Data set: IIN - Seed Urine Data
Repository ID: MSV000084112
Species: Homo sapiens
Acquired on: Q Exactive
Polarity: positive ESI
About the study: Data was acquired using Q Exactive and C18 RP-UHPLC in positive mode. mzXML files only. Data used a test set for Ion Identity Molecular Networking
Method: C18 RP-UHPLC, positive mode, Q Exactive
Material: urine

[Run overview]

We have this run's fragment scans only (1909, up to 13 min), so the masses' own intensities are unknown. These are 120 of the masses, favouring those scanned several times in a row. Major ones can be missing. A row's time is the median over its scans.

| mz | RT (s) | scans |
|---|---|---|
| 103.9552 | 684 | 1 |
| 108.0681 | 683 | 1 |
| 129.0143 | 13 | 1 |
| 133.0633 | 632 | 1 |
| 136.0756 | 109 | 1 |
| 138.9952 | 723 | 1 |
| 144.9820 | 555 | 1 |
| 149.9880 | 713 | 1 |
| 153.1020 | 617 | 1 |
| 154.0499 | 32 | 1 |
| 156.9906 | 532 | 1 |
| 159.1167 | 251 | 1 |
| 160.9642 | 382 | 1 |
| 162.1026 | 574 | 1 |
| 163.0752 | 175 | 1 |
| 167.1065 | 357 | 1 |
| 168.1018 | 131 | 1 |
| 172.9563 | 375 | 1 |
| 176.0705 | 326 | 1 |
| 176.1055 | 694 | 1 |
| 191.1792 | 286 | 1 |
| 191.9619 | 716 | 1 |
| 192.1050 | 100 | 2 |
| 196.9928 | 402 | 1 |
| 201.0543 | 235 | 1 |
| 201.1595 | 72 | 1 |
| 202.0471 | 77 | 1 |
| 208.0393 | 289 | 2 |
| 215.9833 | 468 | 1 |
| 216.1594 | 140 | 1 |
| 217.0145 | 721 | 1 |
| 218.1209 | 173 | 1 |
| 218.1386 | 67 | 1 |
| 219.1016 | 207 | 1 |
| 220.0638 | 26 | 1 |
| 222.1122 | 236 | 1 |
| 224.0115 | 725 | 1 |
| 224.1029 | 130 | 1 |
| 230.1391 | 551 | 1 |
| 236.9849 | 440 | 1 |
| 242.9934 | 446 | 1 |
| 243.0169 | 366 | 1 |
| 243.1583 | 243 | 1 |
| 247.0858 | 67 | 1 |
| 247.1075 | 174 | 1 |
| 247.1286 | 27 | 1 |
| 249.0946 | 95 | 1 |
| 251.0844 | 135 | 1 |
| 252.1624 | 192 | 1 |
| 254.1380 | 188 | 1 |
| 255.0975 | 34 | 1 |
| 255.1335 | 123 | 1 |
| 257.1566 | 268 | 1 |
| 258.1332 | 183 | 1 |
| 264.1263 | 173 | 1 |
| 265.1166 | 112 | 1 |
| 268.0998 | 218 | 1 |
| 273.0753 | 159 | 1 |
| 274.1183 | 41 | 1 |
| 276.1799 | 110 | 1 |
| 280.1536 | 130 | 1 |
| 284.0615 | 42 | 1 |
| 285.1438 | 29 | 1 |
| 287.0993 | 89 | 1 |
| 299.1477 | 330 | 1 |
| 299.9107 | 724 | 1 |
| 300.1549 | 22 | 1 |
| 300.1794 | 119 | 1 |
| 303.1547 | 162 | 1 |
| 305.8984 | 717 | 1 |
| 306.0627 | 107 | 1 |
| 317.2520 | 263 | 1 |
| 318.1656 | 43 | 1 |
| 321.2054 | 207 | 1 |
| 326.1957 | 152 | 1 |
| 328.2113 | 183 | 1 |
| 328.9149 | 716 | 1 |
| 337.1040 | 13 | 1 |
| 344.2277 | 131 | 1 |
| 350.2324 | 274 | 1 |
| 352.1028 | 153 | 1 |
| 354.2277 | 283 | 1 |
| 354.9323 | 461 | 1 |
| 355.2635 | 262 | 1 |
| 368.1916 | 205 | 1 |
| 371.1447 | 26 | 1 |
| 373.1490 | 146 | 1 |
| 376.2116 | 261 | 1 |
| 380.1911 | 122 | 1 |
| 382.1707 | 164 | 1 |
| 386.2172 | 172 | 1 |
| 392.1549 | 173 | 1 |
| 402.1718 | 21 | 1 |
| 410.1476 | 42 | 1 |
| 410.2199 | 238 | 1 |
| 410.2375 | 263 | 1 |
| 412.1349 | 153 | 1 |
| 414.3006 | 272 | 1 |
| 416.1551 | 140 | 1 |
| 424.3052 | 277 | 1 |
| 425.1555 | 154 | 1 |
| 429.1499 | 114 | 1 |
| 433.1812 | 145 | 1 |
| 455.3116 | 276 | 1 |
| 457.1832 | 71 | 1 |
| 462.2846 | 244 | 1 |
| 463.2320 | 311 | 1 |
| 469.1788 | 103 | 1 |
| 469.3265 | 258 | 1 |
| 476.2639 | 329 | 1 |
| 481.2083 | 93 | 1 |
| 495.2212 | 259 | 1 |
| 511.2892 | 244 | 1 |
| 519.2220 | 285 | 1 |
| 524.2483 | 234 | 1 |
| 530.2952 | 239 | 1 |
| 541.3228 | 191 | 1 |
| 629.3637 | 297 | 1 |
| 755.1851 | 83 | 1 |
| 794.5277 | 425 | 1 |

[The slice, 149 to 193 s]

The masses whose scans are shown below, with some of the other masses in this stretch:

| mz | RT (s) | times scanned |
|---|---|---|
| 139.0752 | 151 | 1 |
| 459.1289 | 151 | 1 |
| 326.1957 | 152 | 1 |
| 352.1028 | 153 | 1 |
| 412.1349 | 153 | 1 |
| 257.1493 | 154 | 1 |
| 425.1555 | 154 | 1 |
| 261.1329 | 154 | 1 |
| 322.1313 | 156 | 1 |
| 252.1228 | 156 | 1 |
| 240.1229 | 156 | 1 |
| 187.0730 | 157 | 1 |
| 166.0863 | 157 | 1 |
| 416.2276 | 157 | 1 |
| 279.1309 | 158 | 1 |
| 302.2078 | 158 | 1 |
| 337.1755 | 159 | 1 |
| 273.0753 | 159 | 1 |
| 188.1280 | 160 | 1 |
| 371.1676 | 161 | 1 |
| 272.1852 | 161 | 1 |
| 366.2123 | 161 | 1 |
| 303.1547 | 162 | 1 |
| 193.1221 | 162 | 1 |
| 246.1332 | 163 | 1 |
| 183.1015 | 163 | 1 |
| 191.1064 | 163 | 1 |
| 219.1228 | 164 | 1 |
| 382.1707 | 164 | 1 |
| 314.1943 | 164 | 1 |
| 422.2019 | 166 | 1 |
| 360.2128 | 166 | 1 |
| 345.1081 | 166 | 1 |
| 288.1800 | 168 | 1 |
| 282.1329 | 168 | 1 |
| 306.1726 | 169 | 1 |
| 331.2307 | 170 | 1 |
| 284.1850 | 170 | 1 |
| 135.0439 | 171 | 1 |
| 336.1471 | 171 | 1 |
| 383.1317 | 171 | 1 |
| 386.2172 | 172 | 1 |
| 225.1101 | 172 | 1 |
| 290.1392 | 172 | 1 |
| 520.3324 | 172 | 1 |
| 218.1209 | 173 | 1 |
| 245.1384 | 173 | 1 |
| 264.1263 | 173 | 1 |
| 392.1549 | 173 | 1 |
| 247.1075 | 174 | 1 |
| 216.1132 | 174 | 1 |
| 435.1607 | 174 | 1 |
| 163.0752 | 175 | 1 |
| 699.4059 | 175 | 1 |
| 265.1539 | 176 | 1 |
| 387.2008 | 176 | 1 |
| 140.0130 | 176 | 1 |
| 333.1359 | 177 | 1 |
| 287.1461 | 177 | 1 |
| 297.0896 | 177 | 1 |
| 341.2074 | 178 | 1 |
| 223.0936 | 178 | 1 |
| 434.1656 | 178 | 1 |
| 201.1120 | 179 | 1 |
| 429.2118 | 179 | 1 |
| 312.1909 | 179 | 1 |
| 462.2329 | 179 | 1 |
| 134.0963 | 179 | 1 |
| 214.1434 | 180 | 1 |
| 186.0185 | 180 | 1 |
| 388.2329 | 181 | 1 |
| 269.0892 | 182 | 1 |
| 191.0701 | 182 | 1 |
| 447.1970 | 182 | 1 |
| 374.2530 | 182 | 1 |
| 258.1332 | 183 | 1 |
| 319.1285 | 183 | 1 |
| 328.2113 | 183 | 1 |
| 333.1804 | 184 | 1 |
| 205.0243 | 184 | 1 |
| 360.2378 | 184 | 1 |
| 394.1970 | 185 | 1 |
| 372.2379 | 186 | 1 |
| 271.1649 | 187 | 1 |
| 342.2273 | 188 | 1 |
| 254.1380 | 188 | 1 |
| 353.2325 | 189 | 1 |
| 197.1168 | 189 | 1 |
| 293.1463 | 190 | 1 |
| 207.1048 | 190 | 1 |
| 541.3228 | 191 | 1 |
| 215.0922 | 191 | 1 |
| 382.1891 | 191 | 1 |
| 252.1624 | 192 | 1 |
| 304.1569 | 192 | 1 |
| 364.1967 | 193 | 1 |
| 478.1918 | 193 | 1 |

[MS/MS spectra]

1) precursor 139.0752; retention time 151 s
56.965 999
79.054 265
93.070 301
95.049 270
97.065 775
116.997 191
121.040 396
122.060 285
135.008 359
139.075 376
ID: Composition C8H11O2+; not identified further.

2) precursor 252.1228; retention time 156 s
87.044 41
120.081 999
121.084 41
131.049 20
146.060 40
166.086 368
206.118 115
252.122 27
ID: C13H18NO4+; most likely C13H17NO4 as [M+H]+. No structure assigned. Likely class: Carboxylic acids and derivatives.
Peak assignments: m/z 252.122 precursor; m/z 206.118 C12H16NO2+ (CH2O2 lost); m/z 166.086 C9H12NO2+ (C4H6O2 lost); m/z 120.081 C8H10N+; m/z 87.044 C4H7O2+

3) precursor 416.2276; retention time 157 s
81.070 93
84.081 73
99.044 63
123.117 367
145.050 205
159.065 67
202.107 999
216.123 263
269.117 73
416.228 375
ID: C20H34NO8+; most likely C20H33NO8 as [M+H]+. No structure assigned.
Peak assignments: m/z 416.228 precursor; m/z 269.117 C17H17O3+; m/z 216.123 C10H18NO4+; m/z 202.107 C9H16NO4+; m/z 159.065 C7H11O4+; m/z 145.050 C6H9O4+; m/z 123.117 C9H15+; m/z 99.044 C5H7O2+; m/z 84.081 C5H10N+; m/z 81.070 C6H9+

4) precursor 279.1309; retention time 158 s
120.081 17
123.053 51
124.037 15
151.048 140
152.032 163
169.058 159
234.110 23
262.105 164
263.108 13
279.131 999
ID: C12H20N2NaO4+; most likely C12H20N2O4 as [M+Na]+. No structure assigned. Likely class: Carboxylic acids and derivatives.
Peak assignments: m/z 279.131 precursor; m/z 262.105 C12H17NNaO4+ (NH3 lost); m/z 234.110 C11H17NNaO3+ (CH3NO lost); m/z 169.058 C5H10N2NaO3+; m/z 152.032 C5H7NNaO3+; m/z 151.048 C5H8N2NaO2+; m/z 124.037 C4H7NNaO2+; m/z 123.053 C4H8N2NaO+; m/z 120.081 C8H10N+
Ranked candidates for C12H20N2O4 [M+Na]+: 5-amino-2-(hept-2-enoylamino)-5-oxopentanoic acid, CCCCC=CC(=O)NC(CCC(N)=O)C(=O)O (in silico) 0.12; N(2)-[(2E)-3-methylhex-2-enoyl]-glutamine, CCCC(C)=CC(=O)NC(CCC(N)=O)C(=O)O 0.04; not listed 0.84

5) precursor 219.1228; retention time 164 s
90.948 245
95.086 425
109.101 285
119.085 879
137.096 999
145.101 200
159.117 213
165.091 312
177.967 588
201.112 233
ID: C10H19O5+; most likely C10H18O5 as [M+H]+. No structure assigned.
Peak assignments: m/z 201.112 C10H17O4+ (H2O lost); m/z 165.091 C10H13O2+ (3 H2O lost); m/z 137.096 C9H13O+; m/z 119.085 C9H11+; m/z 109.101 C8H13+; m/z 95.086 C7H11+

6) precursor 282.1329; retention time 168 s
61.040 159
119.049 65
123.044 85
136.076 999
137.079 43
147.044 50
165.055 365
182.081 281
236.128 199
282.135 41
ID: C14H20NO5+; most likely C14H19NO5 as [M+H]+. No structure assigned.
Peak assignments: m/z 282.135 precursor; m/z 236.128 C13H18NO3+ (CH2O2 lost); m/z 182.081 C9H12NO3+; m/z 165.055 C9H9O3+; m/z 147.044 C9H7O2+; m/z 136.076 C8H10NO+; m/z 123.044 C7H7O2+; m/z 119.049 C8H7O+
Ranked candidates for C14H19NO5 [M+H]+: CC(C)C(O)C(=O)NC(Cc1ccc(O)cc1)C(=O)O (in silico) 0.11; not listed 0.89

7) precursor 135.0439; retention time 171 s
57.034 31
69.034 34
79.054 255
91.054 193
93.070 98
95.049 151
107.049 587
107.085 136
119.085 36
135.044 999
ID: Composition C8H7O2+; not identified further.
Peak assignments: m/z 135.044 precursor; m/z 107.049 C7H7O+ (CO lost); m/z 91.054 C7H7+ (CO2 lost); m/z 79.054 C6H7+ (C2O2 lost); m/z 69.034 C4H5O+ (C4H2O lost)

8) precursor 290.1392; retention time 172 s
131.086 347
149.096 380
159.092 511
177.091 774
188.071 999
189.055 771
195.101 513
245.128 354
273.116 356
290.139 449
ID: Composition C16H20NO4+; not identified further.
Peak assignments: m/z 290.139 precursor; m/z 195.101 C11H15O3+ (C5H5NO lost); m/z 189.055 C11H9O3+; m/z 188.071 C11H10NO2+; m/z 177.091 C11H13O2+; m/z 149.096 C10H13O+; m/z 131.086 C10H11+

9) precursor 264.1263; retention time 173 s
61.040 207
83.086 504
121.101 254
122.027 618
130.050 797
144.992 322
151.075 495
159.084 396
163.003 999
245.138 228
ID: C11H22NO4S+; most likely C11H21NO4S as [M+H]+. No structure assigned.
Peak assignments: m/z 159.084 C8H15OS+; m/z 151.075 C9H11O2+; m/z 130.050 C5H8NO3+; m/z 122.027 C3H8NO2S+; m/z 121.101 C9H13+; m/z 83.086 C6H11+

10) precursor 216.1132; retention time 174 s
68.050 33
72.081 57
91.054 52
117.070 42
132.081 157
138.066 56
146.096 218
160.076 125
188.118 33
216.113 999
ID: C12H14N3O+; most likely C12H13N3O as [M+H]+. No structure assigned.
Peak assignments: m/z 216.113 precursor; m/z 188.118 C11H14N3+ (CO lost); m/z 160.076 C10H10NO+ (C2H4N2 lost); m/z 146.096 C10H12N+ (C2H2N2O lost); m/z 138.066 C6H8N3O+ (C6H6 lost); m/z 132.081 C9H10N+ (C3H4N2O lost); m/z 117.070 C9H9+ (C3H5N3O lost); m/z 91.054 C7H7+; m/z 72.081 C4H10N+; m/z 68.050 C4H6N+

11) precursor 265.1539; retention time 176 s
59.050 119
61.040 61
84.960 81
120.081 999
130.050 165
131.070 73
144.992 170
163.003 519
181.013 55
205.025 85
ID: [M+H]+ of C14H20N2O3; a weak lead is Phenylalanylvaline, CC(C)C(NC(=O)C(N)Cc1ccccc1)C(=O)O or something close to it. Likely class: Carboxylic acids and derivatives.
Peak assignments: m/z 131.070 C6H11O3+; m/z 130.050 C5H8NO3+; m/z 120.081 C8H10N+; m/z 59.050 C3H7O+
Ranked candidates for C14H20N2O3 [M+H]+: Phenylalanylvaline, CC(C)C(NC(=O)C(N)Cc1ccccc1)C(=O)O 0.22; not listed 0.78

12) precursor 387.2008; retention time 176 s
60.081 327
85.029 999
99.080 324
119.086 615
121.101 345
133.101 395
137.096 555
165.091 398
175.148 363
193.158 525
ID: C19H31O8+; most likely C19H30O8 as [M+H]+. No structure assigned.
Peak assignments: m/z 193.158 C13H21O+; m/z 175.148 C13H19+; m/z 165.091 C10H13O2+; m/z 137.096 C9H13O+; m/z 133.101 C10H13+; m/z 121.101 C9H13+; m/z 119.086 C9H11+; m/z 99.080 C6H11O+; m/z 85.029 C4H5O2+

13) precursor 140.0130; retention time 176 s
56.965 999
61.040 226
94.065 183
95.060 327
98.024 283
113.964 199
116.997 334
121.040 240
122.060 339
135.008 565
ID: Unassigned.

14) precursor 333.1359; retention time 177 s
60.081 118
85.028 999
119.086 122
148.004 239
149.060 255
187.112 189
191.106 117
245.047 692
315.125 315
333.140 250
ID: Tentative formulas, best first: C18H22ClN2O2+, score 0.84; C17H22N2O3P+, score 0.13. If right, neutral C18H21ClN2O2, [M+H]+. Assuming C18H22ClN2O2+: assigned ions: 315.125 C18H20ClN2O+, 245.047 C13H10ClN2O+, 191.106 C12H15O2+, 187.112 C13H15O+, 149.060 C9H9O2+, 119.086 C9H11+, 85.028 C4H5O2+, 60.081 C3H10N+. Neutral losses: H2O to 315.125.

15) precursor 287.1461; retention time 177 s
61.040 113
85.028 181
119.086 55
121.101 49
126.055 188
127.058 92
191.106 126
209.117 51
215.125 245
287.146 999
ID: By mass alone: 126.055 C6H8NO2+, 121.101 C9H13+, 119.086 C9H11+, 85.028 C4H5O2+.

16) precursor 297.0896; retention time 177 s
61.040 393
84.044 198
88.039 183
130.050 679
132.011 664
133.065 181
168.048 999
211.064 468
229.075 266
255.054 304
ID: Tentative formulas, best first: C13H17N2O4S+, score 0.23. Neutral losses: C5H7NO3 to 168.048. By mass alone: 130.050 C5H8NO3+, 88.039 C3H6NO2+, 84.044 C4H6NO+. Often a marker: 84.044 (glutamate or glutamine fragment); isomers are possible.

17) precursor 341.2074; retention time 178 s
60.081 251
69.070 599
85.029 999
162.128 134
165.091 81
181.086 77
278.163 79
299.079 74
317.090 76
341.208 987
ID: Tentative composition C17H29N2O5+. This scan alone may not settle the call.
Peak assignments: m/z 341.208 precursor; m/z 181.086 C10H13O3+; m/z 165.091 C10H13O2+; m/z 162.128 C11H16N+; m/z 85.029 C4H5O2+; m/z 69.070 C5H9+; m/z 60.081 C3H10N+

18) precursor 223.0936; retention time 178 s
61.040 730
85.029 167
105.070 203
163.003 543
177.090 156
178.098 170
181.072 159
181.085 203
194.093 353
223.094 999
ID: Composition C10H16NaO4+; not identified further. Another ion of the same compound would help confirm this.

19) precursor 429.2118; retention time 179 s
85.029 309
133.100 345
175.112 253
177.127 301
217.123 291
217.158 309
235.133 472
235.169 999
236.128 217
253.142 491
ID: Tentative composition C21H33O9+.
Peak assignments: m/z 235.169 C15H23O2+; m/z 235.133 C14H19O3+; m/z 217.123 C14H17O2+; m/z 177.127 C12H17O+; m/z 175.112 C12H15O+; m/z 133.100 C10H13+; m/z 85.029 C4H5O2+

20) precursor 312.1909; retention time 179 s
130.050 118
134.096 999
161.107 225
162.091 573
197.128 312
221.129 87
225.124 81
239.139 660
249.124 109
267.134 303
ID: Tentative formulas, best first: C15H26N3O4+, score 0.61. If right, neutral C15H25N3O4, [M+H]+. Assuming C15H26N3O4+: fragments: 267.134 C13H19N2O4+, 249.124 C13H17N2O3+, 239.139 C12H19N2O3+, 225.124 C11H17N2O3+, 221.129 C12H17N2O2+, 197.128 C10H17N2O2+, 162.091 C10H12NO+, 161.107 C10H13N2+, 134.096 C9H12N+, 130.050 C5H8NO3+. Neutral losses: C2H7N to 267.134.

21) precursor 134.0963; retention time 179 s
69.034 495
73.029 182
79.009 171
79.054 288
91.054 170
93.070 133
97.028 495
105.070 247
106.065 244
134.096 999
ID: C9H12N+; most likely C9H11N as [M+H]+. No structure assigned.

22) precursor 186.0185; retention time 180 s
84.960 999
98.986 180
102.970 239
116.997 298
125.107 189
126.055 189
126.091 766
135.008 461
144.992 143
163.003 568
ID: No confident match or formula.

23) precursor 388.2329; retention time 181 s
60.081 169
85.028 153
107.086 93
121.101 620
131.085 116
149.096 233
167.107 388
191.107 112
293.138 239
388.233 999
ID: Tentatively the lipid CAR 12:2;O3 (C19H33NO7, [M+H]+).
Peak assignments: m/z 388.233 precursor; m/z 293.138 C16H21O5+; m/z 191.107 C12H15O2+; m/z 167.107 C10H15O2+; m/z 149.096 C10H13O+; m/z 131.085 C10H11+; m/z 121.101 C9H13+; m/z 107.086 C8H11+; m/z 85.028 C4H5O2+; m/z 60.081 C3H10N+

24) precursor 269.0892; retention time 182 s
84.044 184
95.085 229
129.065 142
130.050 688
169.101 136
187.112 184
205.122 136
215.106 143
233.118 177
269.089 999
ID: Tentative composition C13H14N2NaO3+. Another ion of the same compound would help confirm this.
Peak assignments: m/z 269.089 precursor; m/z 130.050 C5H8NO3+; m/z 129.065 C5H9N2O2+; m/z 95.085 C7H11+; m/z 84.044 C4H6NO+

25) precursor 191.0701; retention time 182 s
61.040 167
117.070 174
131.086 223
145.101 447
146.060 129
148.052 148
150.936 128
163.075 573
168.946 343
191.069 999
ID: Tentative composition C11H11O3+.

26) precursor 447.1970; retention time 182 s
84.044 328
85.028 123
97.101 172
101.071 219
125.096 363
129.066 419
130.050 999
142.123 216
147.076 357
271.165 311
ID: C19H31N2O10+; most likely C19H30N2O10 as [M+H]+. No structure assigned. Likely class: Carboxylic acids and derivatives.
Peak assignments: m/z 271.165 C13H23N2O4+; m/z 147.076 C5H11N2O3+; m/z 142.123 C8H16NO+; m/z 130.050 C5H8NO3+; m/z 129.066 C5H9N2O2+; m/z 125.096 C8H13O+; m/z 101.071 C4H9N2O+; m/z 97.101 C7H13+; m/z 85.028 C4H5O2+; m/z 84.044 C4H6NO+

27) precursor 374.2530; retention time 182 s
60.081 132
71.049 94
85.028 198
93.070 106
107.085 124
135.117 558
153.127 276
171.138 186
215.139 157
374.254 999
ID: C19H36NO6+; most likely C19H35NO6 as [M+H]+. No structure assigned.
Peak assignments: m/z 374.254 precursor; m/z 171.138 C10H19O2+; m/z 153.127 C10H17O+; m/z 135.117 C10H15+; m/z 107.085 C8H11+; m/z 93.070 C7H9+; m/z 85.028 C4H5O2+; m/z 71.049 C4H7O+; m/z 60.081 C3H10N+

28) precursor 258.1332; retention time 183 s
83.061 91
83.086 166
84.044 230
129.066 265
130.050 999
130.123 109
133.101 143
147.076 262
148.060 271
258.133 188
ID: [M+H]+ of C12H19NO5; a weak lead is 2-[[(E)-hept-2-enoyl]amino]pentanedioic acid, CCCCC=CC(=O)NC(CCC(=O)O)C(=O)O or something close to it. Likely class: Carboxylic acids and derivatives.
Peak assignments: m/z 258.133 precursor; m/z 148.060 C5H10NO4+; m/z 133.101 C10H13+; m/z 130.123 C7H16NO+; m/z 130.050 C5H8NO3+; m/z 84.044 C4H6NO+; m/z 83.086 C6H11+
Ranked candidates for C12H19NO5 [M+H]+: 2-[[(E)-hept-2-enoyl]amino]pentanedioic acid, CCCCC=CC(=O)NC(CCC(=O)O)C(=O)O 0.41; 2-(cyclohexanecarbonylamino)pentanedioic acid, O=C(O)CCC(NC(=O)C1CCCCC1)C(=O)O 0.05; not listed 0.54

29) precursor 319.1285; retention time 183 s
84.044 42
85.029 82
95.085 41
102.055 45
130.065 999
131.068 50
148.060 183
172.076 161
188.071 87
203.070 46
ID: Likely 2-[3-(1H-indol-3-yl)propanoylamino]pentanedioic acid, O=C(O)CCC(NC(=O)CCc1c[nH]c2ccccc12)C(=O)O (C16H18N2O5, [M+H]+). Likely class: Carboxylic acids and derivatives.
Peak assignments: m/z 203.070 C12H11O3+; m/z 188.071 C11H10NO2+; m/z 172.076 C11H10NO+ (piece *C(=O)CCc1c[nH]c2ccccc12); m/z 148.060 C5H10NO4+ (piece *NC(CCC(=O)O)C(=O)O); m/z 130.065 C9H8N+ indolylmethyl (quinolinium); m/z 102.055 C4H8NO2+; m/z 95.085 C7H11+; m/z 85.029 C4H5O2+; m/z 84.044 C4H6NO+
Ranked candidates for C16H18N2O5 [M+H]+: 2-[3-(1H-indol-3-yl)propanoylamino]pentanedioic acid, O=C(O)CCC(NC(=O)CCc1c[nH]c2ccccc12)C(=O)O 0.74; 2-(3-indol-1-ylpropanoylamino)pentanedioic acid, O=C(O)CCC(NC(=O)CCn1ccc2ccccc21)C(=O)O 0.04; not listed 0.22

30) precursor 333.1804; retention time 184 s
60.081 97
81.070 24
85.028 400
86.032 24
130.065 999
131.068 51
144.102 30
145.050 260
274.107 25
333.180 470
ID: C18H25N2O4+; most likely C18H24N2O4 as [M+H]+. No structure assigned.
Peak assignments: m/z 333.180 precursor; m/z 145.050 C6H9O4+; m/z 130.065 C9H8N+; m/z 85.028 C4H5O2+; m/z 60.081 C3H10N+
Ranked candidates for C18H24N2O4 [M+H]+: C[N+](C)(C)CC(CC(=O)[O-])OC(=O)CCc1c[nH]c2ccccc12 (in silico) 0.16; not listed 0.84

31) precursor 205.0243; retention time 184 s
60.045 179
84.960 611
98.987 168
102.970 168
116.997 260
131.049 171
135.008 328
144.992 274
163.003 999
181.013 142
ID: Reads as calcium adduct ion (CaC3H9N4O4+).

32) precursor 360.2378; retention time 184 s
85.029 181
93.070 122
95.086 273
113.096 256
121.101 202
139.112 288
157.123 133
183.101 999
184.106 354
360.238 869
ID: Tentative composition C18H34NO6+.
Peak assignments: m/z 360.238 precursor; m/z 183.101 C10H15O3+; m/z 157.123 C9H17O2+; m/z 139.112 C9H15O+; m/z 121.101 C9H13+; m/z 113.096 C7H13O+; m/z 95.086 C7H11+; m/z 93.070 C7H9+; m/z 85.029 C4H5O2+

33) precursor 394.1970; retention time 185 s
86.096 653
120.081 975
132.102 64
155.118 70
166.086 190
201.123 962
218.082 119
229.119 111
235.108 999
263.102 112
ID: [M+H]+ of C19H27N3O6; a weak lead is Leu-Phe-Asp, CC(C)CC(N)C(=O)NC(Cc1ccccc1)C(=O)NC(CC(=O)O)C(=O)O or something close to it.
Peak assignments: m/z 263.102 C13H15N2O4+; m/z 235.108 C12H15N2O3+; m/z 218.082 C12H12NO3+; m/z 201.123 C9H17N2O3+; m/z 166.086 C9H12NO2+; m/z 155.118 C8H15N2O+; m/z 132.102 C6H14NO2+; m/z 120.081 C8H10N+; m/z 86.096 C5H12N+

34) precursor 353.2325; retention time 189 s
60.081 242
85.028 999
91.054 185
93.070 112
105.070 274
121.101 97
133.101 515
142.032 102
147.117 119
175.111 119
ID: Tentative composition C20H33O5+.
Peak assignments: m/z 175.111 C12H15O+; m/z 147.117 C11H15+; m/z 133.101 C10H13+; m/z 121.101 C9H13+; m/z 105.070 C8H9+; m/z 93.070 C7H9+; m/z 91.054 C7H7+; m/z 85.028 C4H5O2+

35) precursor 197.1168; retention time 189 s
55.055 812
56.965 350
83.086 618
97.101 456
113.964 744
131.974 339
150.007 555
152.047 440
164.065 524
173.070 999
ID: By mass alone: 97.101 C7H13+, 83.086 C6H11+, 55.055 C4H7+.

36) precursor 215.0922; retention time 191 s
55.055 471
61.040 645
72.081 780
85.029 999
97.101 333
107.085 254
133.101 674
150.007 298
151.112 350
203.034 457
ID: Tentative composition C10H15O5+. Another ion of the same compound would help confirm this.
Peak assignments: m/z 107.085 C8H11+; m/z 97.101 C7H13+; m/z 85.029 C4H5O2+; m/z 55.055 C4H7+

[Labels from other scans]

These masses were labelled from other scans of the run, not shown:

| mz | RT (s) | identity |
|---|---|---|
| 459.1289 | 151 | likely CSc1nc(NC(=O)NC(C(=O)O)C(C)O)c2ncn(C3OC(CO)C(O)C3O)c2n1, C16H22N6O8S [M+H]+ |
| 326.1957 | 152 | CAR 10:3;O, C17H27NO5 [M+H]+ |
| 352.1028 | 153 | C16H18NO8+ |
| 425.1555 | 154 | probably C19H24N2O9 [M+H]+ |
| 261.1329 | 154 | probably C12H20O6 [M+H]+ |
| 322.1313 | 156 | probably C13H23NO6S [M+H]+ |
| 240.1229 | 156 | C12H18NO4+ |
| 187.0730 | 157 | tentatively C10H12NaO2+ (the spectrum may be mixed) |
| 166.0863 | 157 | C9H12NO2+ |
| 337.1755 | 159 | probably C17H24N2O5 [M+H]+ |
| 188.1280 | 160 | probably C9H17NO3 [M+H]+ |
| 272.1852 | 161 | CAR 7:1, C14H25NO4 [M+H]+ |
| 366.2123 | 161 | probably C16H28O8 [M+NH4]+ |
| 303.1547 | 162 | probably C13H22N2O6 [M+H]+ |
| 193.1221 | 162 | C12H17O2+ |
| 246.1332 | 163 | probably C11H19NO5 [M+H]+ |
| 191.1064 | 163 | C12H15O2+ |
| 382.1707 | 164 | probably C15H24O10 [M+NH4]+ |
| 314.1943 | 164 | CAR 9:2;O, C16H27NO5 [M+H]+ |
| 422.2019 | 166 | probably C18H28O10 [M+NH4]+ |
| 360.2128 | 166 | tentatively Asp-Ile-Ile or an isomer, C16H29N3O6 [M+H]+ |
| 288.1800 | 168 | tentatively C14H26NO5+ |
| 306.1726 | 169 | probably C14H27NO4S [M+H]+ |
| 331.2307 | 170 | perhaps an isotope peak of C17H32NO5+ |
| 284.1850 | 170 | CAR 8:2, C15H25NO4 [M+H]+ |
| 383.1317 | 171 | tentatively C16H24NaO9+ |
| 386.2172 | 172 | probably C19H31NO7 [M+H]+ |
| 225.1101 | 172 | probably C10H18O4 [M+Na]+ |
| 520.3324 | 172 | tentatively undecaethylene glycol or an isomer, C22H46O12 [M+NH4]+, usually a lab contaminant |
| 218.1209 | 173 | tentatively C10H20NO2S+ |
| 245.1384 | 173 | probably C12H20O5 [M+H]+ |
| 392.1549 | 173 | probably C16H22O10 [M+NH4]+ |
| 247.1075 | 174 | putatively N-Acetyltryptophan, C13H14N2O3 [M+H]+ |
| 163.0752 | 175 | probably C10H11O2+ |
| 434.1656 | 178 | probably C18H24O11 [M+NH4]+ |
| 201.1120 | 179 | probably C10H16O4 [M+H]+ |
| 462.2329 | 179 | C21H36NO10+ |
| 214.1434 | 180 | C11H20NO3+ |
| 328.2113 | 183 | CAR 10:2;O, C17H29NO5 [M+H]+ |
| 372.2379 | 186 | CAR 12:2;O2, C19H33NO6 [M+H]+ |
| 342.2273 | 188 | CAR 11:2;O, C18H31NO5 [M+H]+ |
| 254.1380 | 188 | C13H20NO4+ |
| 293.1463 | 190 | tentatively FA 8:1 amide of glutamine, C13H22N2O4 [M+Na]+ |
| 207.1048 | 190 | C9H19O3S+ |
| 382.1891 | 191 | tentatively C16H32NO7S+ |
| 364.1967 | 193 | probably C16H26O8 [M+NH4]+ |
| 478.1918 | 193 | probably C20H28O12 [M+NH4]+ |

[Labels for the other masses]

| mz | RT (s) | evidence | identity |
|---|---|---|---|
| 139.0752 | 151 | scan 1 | probably C8H11O2+ |
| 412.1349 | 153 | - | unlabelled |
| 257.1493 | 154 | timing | probably [M+H]+ of the molecule that gives 279.1309 (C12H20N2O4) |
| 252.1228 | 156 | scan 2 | probably C13H17NO4 [M+H]+ |
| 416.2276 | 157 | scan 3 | probably C20H33NO8 [M+H]+ |
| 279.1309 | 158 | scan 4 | probably C12H20N2O4 [M+Na]+ |
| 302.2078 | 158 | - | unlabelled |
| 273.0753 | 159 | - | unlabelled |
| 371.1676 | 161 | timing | probably [M+Na]+ of the molecule that gives 366.2123 (C16H28O8) |
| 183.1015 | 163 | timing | probably [M+H-2H2O]+ of the molecule that gives 219.1228 (C10H18O5) |
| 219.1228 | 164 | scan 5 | probably C10H18O5 [M+H]+ |
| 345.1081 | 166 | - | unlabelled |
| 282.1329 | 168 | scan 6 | probably C14H19NO5 [M+H]+ |
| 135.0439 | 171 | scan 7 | C8H7O2+ |
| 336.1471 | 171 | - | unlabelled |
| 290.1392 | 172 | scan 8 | C16H20NO4+ |
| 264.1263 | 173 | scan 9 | probably C11H21NO4S [M+H]+ |
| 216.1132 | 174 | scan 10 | probably C12H13N3O [M+H]+ |
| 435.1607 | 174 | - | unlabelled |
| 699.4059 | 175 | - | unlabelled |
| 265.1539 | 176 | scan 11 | tentatively Phenylalanylvaline or an isomer, C14H20N2O3 [M+H]+ |
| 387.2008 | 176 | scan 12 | probably C19H30O8 [M+H]+ |
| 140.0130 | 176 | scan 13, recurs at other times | unlabelled (perhaps background, or a peak's tail) |
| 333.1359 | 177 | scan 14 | unlabelled |
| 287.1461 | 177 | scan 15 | unlabelled |
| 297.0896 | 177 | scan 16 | unlabelled |
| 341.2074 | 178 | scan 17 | tentatively C17H29N2O5+ |
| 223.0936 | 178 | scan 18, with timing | probably [M+Na]+ of the molecule that gives 201.1120 (C10H16O4) |
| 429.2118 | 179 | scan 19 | tentatively C21H33O9+ |
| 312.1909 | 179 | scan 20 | unlabelled |
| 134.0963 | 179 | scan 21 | probably C9H11N [M+H]+ |
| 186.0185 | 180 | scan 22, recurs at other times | unlabelled (perhaps background, or a peak's tail) |
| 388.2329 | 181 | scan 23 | tentatively CAR 12:2;O3, C19H33NO7 [M+H]+ |
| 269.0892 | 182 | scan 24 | tentatively C13H14N2NaO3+ |
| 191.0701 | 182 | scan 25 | tentatively C11H11O3+ |
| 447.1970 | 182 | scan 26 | probably C19H30N2O10 [M+H]+ |
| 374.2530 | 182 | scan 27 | probably C19H35NO6 [M+H]+ |
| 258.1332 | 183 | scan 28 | tentatively 2-[[(E)-hept-2-enoyl]amino]pentanedioic acid or an isomer, C12H19NO5 [M+H]+ |
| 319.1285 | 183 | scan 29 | likely 2-[3-(1H-indol-3-yl)propanoylamino]pentanedioic acid, C16H18N2O5 [M+H]+ |
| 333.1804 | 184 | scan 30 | probably C18H24N2O4 [M+H]+ |
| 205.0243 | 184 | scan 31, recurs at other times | probably a calcium adduct ion (perhaps background, or a peak's tail) |
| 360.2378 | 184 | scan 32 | tentatively C18H34NO6+ |
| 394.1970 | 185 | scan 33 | tentatively Leu-Phe-Asp or an isomer, C19H27N3O6 [M+H]+ |
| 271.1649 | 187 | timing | probably [M+H]+ of the molecule that gives 293.1463 (tentatively FA 8:1 amide of glutamine) |
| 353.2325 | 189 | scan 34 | tentatively C20H33O5+ |
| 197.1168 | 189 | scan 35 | unlabelled |
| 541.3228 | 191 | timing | probably [2M+H]+ of the molecule that gives 293.1463 (tentatively FA 8:1 amide of glutamine) |
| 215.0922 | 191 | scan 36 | tentatively C10H15O5+ |
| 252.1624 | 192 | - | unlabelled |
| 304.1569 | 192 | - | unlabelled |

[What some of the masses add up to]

- At 158 s, 2 masses probably come from one molecule, C12H20N2O4: 279.1309 [M+Na]+ and 257.1493 [M+H]+.
- At 161 s, 2 masses probably come from one molecule, C16H28O8: 366.2123 [M+NH4]+ and 371.1676 [M+Na]+.
- At 164 s, 2 masses probably come from one molecule, C10H18O5: 219.1228 [M+H]+ and 183.1015 [M+H-2H2O]+.
- At 179 s, 2 masses probably come from one molecule, C10H16O4: 201.1120 [M+H]+ and 223.0936 [M+Na]+.
- At 190 s, 3 masses probably come from one molecule, tentatively FA 8:1 amide of glutamine (C13H22N2O4): 293.1463 [M+Na]+, 271.1649 [M+H]+ and 541.3228 [2M+H]+.